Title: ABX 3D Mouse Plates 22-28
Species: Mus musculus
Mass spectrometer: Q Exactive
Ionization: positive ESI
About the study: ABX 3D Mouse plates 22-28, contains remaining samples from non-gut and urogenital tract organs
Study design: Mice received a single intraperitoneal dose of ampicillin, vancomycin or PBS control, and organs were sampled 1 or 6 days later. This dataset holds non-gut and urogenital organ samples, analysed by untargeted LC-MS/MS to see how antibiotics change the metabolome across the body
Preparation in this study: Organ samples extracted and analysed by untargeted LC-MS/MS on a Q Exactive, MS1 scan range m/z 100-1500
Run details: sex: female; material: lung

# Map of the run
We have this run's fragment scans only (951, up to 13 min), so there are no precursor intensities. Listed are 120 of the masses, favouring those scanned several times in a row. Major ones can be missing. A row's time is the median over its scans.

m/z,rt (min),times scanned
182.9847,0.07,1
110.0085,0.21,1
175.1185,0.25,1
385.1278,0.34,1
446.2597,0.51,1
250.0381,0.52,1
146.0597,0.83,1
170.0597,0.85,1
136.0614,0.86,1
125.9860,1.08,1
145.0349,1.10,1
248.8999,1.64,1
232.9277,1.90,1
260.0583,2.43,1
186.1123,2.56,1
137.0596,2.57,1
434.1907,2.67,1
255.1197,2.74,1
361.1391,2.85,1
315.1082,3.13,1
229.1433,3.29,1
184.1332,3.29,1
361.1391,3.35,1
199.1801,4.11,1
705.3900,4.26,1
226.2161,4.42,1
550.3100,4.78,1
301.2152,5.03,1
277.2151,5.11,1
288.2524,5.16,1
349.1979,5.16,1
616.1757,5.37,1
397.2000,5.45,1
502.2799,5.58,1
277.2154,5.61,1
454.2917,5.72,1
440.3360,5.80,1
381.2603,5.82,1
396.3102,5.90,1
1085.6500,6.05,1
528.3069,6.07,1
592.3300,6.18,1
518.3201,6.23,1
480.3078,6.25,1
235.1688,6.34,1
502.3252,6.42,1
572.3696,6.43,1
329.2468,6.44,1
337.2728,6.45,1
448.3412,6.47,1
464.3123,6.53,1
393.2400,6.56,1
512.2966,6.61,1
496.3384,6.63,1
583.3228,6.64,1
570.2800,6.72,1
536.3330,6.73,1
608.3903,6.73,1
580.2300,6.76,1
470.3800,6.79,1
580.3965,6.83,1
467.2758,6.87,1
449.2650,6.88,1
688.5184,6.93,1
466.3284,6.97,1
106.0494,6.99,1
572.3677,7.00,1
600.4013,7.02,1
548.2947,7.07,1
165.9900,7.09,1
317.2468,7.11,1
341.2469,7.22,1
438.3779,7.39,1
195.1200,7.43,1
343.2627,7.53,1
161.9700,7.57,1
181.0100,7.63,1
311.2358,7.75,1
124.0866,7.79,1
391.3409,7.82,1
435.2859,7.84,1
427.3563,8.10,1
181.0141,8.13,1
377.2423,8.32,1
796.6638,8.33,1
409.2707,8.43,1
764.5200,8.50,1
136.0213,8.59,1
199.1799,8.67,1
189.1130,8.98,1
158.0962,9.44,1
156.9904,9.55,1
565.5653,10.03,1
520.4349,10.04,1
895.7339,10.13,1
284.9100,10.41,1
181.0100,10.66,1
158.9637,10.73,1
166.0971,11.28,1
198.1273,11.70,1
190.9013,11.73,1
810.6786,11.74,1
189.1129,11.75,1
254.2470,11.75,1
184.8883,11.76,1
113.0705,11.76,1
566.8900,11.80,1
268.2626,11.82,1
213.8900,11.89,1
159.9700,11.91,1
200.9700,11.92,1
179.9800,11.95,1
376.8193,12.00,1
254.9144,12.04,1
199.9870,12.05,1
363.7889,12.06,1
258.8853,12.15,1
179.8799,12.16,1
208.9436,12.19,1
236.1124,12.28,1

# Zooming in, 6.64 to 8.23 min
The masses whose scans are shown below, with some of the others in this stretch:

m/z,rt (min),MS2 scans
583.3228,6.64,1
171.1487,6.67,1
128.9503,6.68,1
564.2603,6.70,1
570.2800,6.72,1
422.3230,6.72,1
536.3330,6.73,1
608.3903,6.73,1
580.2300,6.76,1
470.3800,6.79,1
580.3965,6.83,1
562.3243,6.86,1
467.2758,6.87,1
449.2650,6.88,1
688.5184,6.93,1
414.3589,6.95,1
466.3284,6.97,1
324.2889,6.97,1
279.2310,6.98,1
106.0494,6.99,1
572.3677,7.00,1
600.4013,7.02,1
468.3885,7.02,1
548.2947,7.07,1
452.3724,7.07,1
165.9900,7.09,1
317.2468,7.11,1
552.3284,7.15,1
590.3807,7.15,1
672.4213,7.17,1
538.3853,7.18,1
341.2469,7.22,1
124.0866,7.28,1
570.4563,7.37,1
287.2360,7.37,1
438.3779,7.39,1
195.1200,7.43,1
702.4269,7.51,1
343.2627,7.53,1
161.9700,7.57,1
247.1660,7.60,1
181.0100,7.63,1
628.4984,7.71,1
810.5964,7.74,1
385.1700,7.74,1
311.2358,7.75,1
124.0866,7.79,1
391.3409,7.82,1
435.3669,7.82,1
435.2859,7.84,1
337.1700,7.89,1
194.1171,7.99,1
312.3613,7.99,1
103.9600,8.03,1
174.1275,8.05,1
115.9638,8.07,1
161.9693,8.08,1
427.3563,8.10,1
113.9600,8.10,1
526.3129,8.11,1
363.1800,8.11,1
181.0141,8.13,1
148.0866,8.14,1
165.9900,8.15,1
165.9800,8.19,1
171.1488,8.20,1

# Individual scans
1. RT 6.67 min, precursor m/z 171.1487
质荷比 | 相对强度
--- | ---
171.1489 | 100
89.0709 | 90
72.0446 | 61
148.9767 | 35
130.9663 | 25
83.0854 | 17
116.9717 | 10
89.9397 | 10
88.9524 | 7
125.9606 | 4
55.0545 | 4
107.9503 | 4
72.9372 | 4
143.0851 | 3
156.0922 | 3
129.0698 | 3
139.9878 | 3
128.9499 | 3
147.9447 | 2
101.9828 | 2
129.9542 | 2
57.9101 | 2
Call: [M+H]+ of C9H18N2O; best candidate, uncertain: 3-Cyclohexyl-1,1-dimethylurea, CN(C)C(=O)NC1CCCCC1. Estimated probability 0.58.
Fragment ions:
  55.0545 = C4H7+
  72.0446 = C3H6NO+ (C6H13N lost)
  83.0854 = C6H11+ (C3H8N2O lost)
  89.0709 = C3H9N2O+ (C6H10 lost)
  171.1489 = C9H19N2O+ precursor
Ranked candidates for C9H18N2O [M+H]+:
  3-Cyclohexyl-1,1-dimethylurea, CN(C)C(=O)NC1CCCCC1, p=0.58
  none of these, p=0.42

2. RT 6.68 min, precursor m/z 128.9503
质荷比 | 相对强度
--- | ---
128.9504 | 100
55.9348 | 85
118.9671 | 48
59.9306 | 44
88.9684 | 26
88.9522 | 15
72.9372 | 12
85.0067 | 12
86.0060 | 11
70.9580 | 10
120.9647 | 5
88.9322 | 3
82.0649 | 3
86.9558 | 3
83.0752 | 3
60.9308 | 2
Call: Reads as inorganic or metal-containing ion. Estimated probability 0.80.

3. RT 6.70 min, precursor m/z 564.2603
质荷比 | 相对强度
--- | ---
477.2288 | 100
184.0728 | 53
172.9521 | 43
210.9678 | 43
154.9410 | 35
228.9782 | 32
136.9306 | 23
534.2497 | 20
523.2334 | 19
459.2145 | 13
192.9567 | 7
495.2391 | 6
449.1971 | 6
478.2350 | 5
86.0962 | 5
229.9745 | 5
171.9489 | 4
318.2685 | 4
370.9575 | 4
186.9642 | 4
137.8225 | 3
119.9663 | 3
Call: Losses from the precursor: CH2O to 534.2497. Low-mass fragments fit 86.0962 C5H12N+.

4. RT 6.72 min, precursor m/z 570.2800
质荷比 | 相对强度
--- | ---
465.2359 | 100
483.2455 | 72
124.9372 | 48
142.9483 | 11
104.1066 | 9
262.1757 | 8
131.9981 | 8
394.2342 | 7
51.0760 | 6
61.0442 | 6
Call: Best ion formula, uncertain: C28H45NO9P+. A better scan would help confirm this.

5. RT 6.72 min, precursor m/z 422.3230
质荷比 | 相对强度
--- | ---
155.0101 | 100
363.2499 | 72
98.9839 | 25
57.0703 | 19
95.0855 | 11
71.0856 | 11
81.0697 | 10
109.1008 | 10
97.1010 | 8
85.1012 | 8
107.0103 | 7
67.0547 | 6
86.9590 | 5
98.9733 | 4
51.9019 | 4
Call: The ion is C23H45NNaO4+. Estimated probability 0.96. Class: Fatty Acyls.
Fragment ions:
  57.0703 = C4H9+
  67.0547 = C5H7+
  71.0856 = C5H11+
  81.0697 = C6H9+
  85.1012 = C6H13+
  95.0855 = C7H11+
  97.1010 = C7H13+
  107.0103 = C4H4NaO2+
  109.1008 = C8H13+
  363.2499 = C20H36NaO4+ (C3H9N lost)

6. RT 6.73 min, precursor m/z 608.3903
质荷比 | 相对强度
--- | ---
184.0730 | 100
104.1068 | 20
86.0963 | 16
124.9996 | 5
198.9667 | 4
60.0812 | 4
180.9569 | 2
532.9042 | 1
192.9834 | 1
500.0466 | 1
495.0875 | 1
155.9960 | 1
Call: A weak lead: PC 22:1;O, C30H58NO9P, [M+H]+. Estimated probability 0.78.
Fragment ions:
  86.0963 = C5H12N+
  104.1068 = C5H14NO+
  124.9996 = C2H6O4P+
  184.0730 = C5H15NO4P+

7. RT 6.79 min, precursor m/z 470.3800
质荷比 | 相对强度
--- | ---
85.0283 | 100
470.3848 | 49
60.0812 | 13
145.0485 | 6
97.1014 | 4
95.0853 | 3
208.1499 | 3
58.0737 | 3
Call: Low-mass fragments fit 85.0283 C4H5O2+, 60.0812 C3H10N+.

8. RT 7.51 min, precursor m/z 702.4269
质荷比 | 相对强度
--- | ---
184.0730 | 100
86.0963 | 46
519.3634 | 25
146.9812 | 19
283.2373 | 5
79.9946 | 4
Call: Best ion formula, uncertain: C34H66NNaO10P+. A better scan would help confirm this. Estimated probability 0.80.
Fragment ions:
  86.0963 = C5H12N+
  146.9812 = C2H5NaO4P+
  519.3634 = C29H52NaO6+

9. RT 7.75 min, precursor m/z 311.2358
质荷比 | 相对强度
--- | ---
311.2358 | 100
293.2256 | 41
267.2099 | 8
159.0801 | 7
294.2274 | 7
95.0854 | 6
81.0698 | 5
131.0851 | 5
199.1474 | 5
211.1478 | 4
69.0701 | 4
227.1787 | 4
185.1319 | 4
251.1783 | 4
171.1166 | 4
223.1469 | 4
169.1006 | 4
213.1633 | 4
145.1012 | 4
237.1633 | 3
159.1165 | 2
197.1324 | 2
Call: A weak lead: FA 22:6, C22H32O2, [M+H-H2O]+. Estimated probability 0.70.
Fragment ions:
  69.0701 = C5H9+
  81.0698 = C6H9+
  95.0854 = C7H11+
  131.0851 = C10H11+
  145.1012 = C11H13+
  159.0801 = C11H11O+
  159.1165 = C12H15+
  169.1006 = C13H13+
  171.1166 = C13H15+
  185.1319 = C14H17+
  197.1324 = C15H17+
  199.1474 = C15H19+
  211.1478 = C16H19+
  213.1633 = C16H21+ (C6H10O lost)
  223.1469 = C17H19+ (C5H12O lost)
  227.1787 = C17H23+ (C5H8O lost)
  237.1633 = C18H21+ (C4H10O lost)
  251.1783 = C19H23+ (C3H8O lost)
  267.2099 = C20H27+ (C2H4O lost)
  293.2256 = C22H29+ (H2O lost)
  311.2358 = C22H31O+ precursor

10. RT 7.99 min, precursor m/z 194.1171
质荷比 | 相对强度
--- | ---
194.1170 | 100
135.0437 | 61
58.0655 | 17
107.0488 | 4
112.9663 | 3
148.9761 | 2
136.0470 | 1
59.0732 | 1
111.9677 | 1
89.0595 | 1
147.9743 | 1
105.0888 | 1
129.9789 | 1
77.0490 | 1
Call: [M]+ of C11H16NO2; best candidate, uncertain: (4-carboxyphenyl)methyl-trimethylazanium, C[N+](C)(C)Cc1ccc(C(=O)O)cc1. Estimated probability 0.58.
Fragment ions:
  58.0655 = C3H8N+
  107.0488 = C7H7O+ (C4H9NO lost)
  135.0437 = C8H7O2+ (C3H9N lost)
  194.1170 = C11H16NO2+ precursor
Ranked candidates for C11H16NO2 [M]+:
  (4-carboxyphenyl)methyl-trimethylazanium, C[N+](C)(C)Cc1ccc(C(=O)O)cc1, p=0.58
  (3-carboxyphenyl)methyl-trimethylazanium, C[N+](C)(C)Cc1cccc(C(=O)O)c1, p=0.06
  none of these, p=0.36

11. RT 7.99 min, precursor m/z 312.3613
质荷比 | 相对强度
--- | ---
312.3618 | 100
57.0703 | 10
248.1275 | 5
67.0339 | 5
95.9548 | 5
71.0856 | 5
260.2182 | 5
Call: The ion is C21H46N+. A better scan would help confirm this.

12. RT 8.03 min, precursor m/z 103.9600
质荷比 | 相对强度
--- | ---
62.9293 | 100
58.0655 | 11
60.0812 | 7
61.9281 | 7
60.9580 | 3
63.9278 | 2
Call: Reads as inorganic or metal-containing ion. A better scan would help confirm this. Estimated probability 0.78.

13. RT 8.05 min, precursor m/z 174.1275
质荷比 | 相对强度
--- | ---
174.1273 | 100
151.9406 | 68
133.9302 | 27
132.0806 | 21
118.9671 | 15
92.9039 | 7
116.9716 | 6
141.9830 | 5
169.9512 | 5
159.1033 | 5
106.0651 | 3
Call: Best ion formula, uncertain: C12H16N+. A better scan would help confirm this.

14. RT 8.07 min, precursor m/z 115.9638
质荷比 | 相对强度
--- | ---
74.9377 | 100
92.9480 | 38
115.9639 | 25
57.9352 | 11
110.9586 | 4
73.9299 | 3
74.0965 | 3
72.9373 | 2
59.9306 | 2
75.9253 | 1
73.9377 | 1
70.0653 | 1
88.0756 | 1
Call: Reads as inorganic or metal-containing ion. Estimated probability 0.80.

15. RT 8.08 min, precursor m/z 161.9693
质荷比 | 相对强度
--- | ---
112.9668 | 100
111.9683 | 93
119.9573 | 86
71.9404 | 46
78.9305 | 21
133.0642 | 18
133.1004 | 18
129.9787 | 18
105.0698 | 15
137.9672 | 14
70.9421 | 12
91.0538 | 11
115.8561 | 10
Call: Reads as inorganic or metal-containing ion. Estimated probability 0.80.

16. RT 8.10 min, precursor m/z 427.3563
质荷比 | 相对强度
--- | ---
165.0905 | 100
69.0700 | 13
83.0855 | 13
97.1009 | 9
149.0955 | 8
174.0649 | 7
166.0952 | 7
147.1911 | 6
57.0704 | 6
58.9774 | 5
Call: Likely formula C29H46O2 ([M+H]+, ion C29H47O2+). Estimated probability 0.84. Class: Prenol lipids.
Fragment ions:
  57.0704 = C4H9+
  69.0700 = C5H9+
  83.0855 = C6H11+
  97.1009 = C7H13+
  149.0955 = C10H13O+
  165.0905 = C10H13O2+
Ranked candidates for C29H46O2 [M+H]+:
  CC(C)=CCCC(C)=CCCC(C)CCCC1(C)CCc2c(C)c(O)c(C)c(C)c2O1, p=0.48
  none of these, p=0.52

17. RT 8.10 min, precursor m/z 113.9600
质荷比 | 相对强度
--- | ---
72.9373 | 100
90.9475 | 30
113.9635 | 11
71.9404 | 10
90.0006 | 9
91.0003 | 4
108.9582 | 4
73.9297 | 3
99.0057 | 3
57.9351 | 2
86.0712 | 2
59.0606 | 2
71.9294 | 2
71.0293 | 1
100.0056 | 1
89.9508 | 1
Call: Reads as inorganic or metal-containing ion. Estimated probability 0.80.

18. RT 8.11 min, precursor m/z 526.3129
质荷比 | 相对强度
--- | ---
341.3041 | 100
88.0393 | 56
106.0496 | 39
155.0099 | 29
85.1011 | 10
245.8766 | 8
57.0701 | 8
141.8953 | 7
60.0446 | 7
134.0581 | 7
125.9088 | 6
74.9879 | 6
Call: A weak lead: LPS 18:0, C24H48NO9P, [M+H]+. Estimated probability 0.64.
Fragment ions:
  57.0701 = C4H9+
  60.0446 = C2H6NO+
  85.1011 = C6H13+
  88.0393 = C3H6NO2+
  106.0496 = C3H8NO3+
  155.0099 = C3H8O5P+
  341.3041 = C21H41O3+

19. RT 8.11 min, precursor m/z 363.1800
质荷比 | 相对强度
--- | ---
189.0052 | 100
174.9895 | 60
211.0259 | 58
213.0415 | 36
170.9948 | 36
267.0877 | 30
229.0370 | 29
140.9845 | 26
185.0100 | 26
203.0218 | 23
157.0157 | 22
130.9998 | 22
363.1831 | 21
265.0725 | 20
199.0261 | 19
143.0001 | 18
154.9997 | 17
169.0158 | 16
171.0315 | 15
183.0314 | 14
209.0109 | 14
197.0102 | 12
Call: Reads as metal adduct ion. A better scan would help confirm this. Estimated probability 0.82.

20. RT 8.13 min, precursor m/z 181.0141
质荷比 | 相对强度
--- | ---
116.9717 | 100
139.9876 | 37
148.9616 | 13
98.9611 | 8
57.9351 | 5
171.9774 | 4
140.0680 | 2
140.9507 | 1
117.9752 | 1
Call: Reads as inorganic or metal-containing ion. Estimated probability 0.80.

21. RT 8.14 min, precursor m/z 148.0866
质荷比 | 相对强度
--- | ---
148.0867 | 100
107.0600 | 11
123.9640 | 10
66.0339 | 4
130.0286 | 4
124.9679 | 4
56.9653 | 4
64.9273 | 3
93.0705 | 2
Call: Best ion formula, uncertain: C8H10N3+.

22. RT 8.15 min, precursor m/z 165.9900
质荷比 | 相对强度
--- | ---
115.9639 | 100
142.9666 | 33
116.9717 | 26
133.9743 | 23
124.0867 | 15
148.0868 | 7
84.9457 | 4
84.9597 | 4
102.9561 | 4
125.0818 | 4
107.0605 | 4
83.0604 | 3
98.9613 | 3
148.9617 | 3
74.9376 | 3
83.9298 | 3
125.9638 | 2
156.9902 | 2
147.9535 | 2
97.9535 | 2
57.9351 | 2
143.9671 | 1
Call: Reads as inorganic or metal-containing ion. Estimated probability 0.80.

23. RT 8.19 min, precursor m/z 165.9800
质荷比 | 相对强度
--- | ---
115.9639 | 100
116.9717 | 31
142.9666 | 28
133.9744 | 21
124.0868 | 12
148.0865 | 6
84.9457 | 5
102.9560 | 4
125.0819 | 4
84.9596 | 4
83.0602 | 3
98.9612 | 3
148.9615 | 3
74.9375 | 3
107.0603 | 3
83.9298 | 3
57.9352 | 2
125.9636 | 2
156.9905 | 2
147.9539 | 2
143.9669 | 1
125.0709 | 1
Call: Reads as inorganic or metal-containing ion. Estimated probability 0.80.

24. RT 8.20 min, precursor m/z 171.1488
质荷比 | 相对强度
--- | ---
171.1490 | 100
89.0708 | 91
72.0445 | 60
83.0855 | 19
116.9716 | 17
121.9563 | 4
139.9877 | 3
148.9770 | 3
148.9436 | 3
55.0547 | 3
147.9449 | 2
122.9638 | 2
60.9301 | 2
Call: Likely formula C9H18N2O ([M+H]+, ion C9H19N2O+). Estimated probability 0.89.
Fragment ions:
  72.0445 = C3H6NO+ (C6H13N lost)
  83.0855 = C6H11+ (C3H8N2O lost)
  89.0708 = C3H9N2O+ (C6H10 lost)
  171.1490 = C9H19N2O+ precursor
Ranked candidates for C9H18N2O [M+H]+:
  3-Cyclohexyl-1,1-dimethylurea, CN(C)C(=O)NC1CCCCC1, p=0.19
  none of these, p=0.81

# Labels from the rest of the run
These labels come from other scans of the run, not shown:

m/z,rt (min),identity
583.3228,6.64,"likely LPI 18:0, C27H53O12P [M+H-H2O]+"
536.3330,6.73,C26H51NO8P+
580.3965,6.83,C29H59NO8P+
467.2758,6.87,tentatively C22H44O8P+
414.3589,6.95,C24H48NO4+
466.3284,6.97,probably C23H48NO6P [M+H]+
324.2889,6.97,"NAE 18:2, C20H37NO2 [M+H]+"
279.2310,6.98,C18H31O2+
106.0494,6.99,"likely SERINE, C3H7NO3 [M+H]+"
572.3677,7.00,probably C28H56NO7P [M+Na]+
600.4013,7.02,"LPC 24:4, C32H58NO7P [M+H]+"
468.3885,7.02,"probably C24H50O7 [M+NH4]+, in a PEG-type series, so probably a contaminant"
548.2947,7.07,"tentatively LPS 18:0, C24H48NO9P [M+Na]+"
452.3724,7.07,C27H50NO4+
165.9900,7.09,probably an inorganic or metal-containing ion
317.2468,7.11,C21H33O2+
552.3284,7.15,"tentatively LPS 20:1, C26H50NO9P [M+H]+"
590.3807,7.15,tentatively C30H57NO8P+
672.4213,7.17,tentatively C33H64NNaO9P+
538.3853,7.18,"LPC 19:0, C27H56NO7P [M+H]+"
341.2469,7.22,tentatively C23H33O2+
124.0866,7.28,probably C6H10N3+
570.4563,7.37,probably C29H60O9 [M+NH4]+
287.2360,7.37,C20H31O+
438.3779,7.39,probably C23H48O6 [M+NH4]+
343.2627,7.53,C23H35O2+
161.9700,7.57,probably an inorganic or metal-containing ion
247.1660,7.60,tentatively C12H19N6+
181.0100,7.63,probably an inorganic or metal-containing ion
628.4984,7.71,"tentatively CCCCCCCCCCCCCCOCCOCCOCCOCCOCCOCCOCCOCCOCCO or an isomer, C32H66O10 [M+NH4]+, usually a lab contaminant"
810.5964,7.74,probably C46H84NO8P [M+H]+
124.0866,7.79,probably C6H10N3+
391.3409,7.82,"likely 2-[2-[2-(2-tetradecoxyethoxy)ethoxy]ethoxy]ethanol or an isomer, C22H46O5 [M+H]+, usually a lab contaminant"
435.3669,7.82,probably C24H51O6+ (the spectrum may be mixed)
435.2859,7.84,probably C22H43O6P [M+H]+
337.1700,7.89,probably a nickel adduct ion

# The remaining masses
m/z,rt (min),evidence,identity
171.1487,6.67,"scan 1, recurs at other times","tentatively 3-Cyclohexyl-1,1-dimethylurea, C9H18N2O [M+H]+ (perhaps background, or a peak's tail)"
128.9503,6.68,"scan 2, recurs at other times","probably an inorganic or metal-containing ion (perhaps background, or a peak's tail)"
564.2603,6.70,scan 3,unlabelled
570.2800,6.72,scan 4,tentatively C28H45NO9P+
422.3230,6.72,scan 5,C23H45NNaO4+
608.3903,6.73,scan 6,"tentatively PC 22:1;O, C30H58NO9P [M+H]+"
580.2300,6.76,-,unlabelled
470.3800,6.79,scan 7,unlabelled
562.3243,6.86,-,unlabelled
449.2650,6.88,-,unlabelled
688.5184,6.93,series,"likely an ethoxylated polymer, one of a series 44.026 Da apart in neutral mass"
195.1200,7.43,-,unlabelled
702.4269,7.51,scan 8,tentatively C34H66NNaO10P+
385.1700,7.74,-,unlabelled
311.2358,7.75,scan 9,"tentatively FA 22:6, C22H32O2 [M+H-H2O]+"
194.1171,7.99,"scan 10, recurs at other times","tentatively (4-carboxyphenyl)methyl-trimethylazanium, C11H16NO2 [M]+, usually a lab contaminant (perhaps background, or a peak's tail)"
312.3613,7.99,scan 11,probably C21H46N+
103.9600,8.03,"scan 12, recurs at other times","probably an inorganic or metal-containing ion (perhaps background, or a peak's tail)"
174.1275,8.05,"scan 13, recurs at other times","tentatively C12H16N+ (perhaps background, or a peak's tail)"
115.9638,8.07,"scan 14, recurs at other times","probably an inorganic or metal-containing ion (perhaps background, or a peak's tail)"
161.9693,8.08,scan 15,probably an inorganic or metal-containing ion
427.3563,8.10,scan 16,probably C29H46O2 [M+H]+
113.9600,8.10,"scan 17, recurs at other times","probably an inorganic or metal-containing ion (perhaps background, or a peak's tail)"
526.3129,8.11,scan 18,"tentatively LPS 18:0, C24H48NO9P [M+H]+"
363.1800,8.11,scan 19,probably a metal adduct ion
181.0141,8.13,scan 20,probably an inorganic or metal-containing ion
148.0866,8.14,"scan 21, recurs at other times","tentatively C8H10N3+ (perhaps background, or a peak's tail)"
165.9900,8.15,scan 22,probably an inorganic or metal-containing ion
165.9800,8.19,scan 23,probably an inorganic or metal-containing ion
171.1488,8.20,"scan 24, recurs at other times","probably C9H18N2O [M+H]+ (perhaps background, or a peak's tail)"